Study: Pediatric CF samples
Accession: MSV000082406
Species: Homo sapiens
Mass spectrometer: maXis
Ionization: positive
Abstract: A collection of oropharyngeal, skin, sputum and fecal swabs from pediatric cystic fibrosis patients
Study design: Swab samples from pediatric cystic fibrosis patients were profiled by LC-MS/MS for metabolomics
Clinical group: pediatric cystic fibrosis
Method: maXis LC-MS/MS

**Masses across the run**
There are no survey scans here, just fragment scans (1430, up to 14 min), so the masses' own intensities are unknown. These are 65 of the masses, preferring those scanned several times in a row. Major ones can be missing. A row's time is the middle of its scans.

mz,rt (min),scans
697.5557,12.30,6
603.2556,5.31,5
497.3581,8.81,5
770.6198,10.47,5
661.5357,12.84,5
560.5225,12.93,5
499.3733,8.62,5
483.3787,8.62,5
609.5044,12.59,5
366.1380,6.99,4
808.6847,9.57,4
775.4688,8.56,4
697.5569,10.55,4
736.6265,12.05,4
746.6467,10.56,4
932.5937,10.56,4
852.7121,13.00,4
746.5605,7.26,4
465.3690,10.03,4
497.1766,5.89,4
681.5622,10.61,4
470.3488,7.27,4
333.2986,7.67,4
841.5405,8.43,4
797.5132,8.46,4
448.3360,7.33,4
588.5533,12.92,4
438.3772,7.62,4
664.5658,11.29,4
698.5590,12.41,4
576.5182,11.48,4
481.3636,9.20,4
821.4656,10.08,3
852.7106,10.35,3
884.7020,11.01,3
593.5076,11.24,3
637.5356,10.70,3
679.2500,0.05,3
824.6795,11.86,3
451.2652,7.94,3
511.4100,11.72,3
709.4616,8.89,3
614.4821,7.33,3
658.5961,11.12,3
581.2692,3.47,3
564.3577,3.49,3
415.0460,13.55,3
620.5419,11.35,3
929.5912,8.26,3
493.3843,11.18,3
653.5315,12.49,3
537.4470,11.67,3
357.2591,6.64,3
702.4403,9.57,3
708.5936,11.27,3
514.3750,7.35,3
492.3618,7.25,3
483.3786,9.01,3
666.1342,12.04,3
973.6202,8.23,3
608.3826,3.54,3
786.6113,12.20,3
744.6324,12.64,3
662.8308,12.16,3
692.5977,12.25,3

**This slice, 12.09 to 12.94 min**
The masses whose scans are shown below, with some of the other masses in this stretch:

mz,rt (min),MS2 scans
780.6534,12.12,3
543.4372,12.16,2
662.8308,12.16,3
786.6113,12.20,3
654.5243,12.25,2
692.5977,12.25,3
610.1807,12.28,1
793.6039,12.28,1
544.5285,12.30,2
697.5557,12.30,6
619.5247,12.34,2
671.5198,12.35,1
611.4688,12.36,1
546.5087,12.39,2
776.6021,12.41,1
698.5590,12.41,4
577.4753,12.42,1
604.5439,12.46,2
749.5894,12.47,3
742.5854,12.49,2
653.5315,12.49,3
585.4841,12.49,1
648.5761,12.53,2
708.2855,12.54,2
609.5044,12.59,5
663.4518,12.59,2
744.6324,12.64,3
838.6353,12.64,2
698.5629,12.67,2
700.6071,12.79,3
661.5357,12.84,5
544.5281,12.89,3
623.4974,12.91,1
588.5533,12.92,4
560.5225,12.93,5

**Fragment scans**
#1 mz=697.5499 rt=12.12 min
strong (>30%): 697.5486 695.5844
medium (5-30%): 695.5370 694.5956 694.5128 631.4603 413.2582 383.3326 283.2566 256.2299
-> No confident formula. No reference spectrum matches.

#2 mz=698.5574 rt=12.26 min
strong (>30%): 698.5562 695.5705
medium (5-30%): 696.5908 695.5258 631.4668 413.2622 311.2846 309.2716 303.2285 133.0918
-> No confident formula. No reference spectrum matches.

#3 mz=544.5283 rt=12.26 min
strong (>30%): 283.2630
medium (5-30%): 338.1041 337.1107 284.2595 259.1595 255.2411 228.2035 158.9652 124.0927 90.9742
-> Ion formula probably C33H70NO4+.
Annotated peaks: 283.2630 C18H35O2+

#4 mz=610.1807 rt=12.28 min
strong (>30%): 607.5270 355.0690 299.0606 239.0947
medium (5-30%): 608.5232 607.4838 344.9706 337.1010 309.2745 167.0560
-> Reads as siloxane background ion. A better scan would help confirm this.

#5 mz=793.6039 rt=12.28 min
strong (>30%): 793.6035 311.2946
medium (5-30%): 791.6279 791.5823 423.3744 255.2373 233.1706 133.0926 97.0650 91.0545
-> Low-mass fragments fit 97.0650 C6H9O+, 91.0545 C7H7+. Possible markers: 91.0545 (benzyl or tropylium). No confident formula. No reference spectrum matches.

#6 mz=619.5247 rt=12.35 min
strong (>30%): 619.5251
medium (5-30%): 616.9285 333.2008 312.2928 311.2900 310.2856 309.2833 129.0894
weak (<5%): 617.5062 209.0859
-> Ion formula probably C39H71O5+. A better scan would help confirm this.

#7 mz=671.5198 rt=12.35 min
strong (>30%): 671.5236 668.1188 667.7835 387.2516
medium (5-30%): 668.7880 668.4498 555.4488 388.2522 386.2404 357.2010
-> Ion formula probably C40H72NaO6+.

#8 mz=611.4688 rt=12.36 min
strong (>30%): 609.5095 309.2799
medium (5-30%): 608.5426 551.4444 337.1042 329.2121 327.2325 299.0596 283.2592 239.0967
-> Ion formula probably C39H63O5+. A better scan would help confirm this.

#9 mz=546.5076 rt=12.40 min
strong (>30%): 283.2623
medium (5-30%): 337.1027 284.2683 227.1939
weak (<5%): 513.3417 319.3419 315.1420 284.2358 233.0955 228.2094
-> Ion C32H68NO5+, likely [M+NH4]+ of C32H64O5; structure open. A better scan would help confirm this.
Candidates for C32H64O5 [M+NH4]+, with the chance of each: 38% 2-[2-(2-decoxyethoxy)ethoxy]ethyl hexadecanoate, CCCCCCCCCCCCCCCC(=O)OCCOCCOCCOCCCCCCCCCC; 62% none of these
Annotated peaks: 283.2623 C18H35O2+

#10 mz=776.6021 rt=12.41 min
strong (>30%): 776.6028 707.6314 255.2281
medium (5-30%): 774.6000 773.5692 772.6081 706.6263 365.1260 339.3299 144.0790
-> Ion formula probably C44H83NNaO8+. Another ion of the same compound would help confirm this. Some main peaks are unassigned, so the spectrum may be mixed.

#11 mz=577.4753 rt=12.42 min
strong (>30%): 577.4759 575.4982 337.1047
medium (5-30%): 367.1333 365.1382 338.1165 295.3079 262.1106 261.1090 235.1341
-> Ion formula probably C34H66NaO5+. Another ion of the same compound would help confirm this.

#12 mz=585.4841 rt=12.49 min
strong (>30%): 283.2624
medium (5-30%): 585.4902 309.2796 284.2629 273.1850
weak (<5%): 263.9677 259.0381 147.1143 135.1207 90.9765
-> Ion formula probably C38H65O4+.
Annotated peaks: 273.1850 C18H25O2+; 283.2624 C18H35O2+; 585.4902 precursor

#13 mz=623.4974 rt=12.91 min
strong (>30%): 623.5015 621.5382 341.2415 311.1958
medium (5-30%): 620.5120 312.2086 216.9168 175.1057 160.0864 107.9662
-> Low-mass fragments fit 160.0864 C9H10N3+. No confident formula. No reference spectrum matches.

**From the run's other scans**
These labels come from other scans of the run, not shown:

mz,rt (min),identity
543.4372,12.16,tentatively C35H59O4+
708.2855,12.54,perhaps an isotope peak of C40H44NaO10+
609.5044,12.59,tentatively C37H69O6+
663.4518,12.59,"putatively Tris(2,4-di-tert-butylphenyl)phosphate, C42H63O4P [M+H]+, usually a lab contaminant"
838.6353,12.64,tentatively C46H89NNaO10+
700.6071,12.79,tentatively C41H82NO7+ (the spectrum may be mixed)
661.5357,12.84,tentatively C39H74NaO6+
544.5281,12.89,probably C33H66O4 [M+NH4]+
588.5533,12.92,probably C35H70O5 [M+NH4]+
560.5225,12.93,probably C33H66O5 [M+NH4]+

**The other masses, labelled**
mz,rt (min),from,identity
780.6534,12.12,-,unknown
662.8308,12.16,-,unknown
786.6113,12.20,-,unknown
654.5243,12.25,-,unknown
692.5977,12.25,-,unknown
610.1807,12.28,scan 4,probably a siloxane background ion
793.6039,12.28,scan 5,unknown
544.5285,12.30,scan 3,tentatively C33H70NO4+
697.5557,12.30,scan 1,unknown
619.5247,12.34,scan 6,tentatively C39H71O5+
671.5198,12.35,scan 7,tentatively C40H72NaO6+
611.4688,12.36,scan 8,tentatively C39H63O5+
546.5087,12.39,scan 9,probably C32H64O5 [M+NH4]+
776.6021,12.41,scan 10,tentatively C44H83NNaO8+ (the spectrum may be mixed)
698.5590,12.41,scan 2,unknown
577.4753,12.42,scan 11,tentatively C34H66NaO5+
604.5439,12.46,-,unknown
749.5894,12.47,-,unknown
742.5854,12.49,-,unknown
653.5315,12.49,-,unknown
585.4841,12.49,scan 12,tentatively C38H65O4+
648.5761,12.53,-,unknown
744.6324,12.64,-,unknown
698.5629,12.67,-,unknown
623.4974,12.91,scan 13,unknown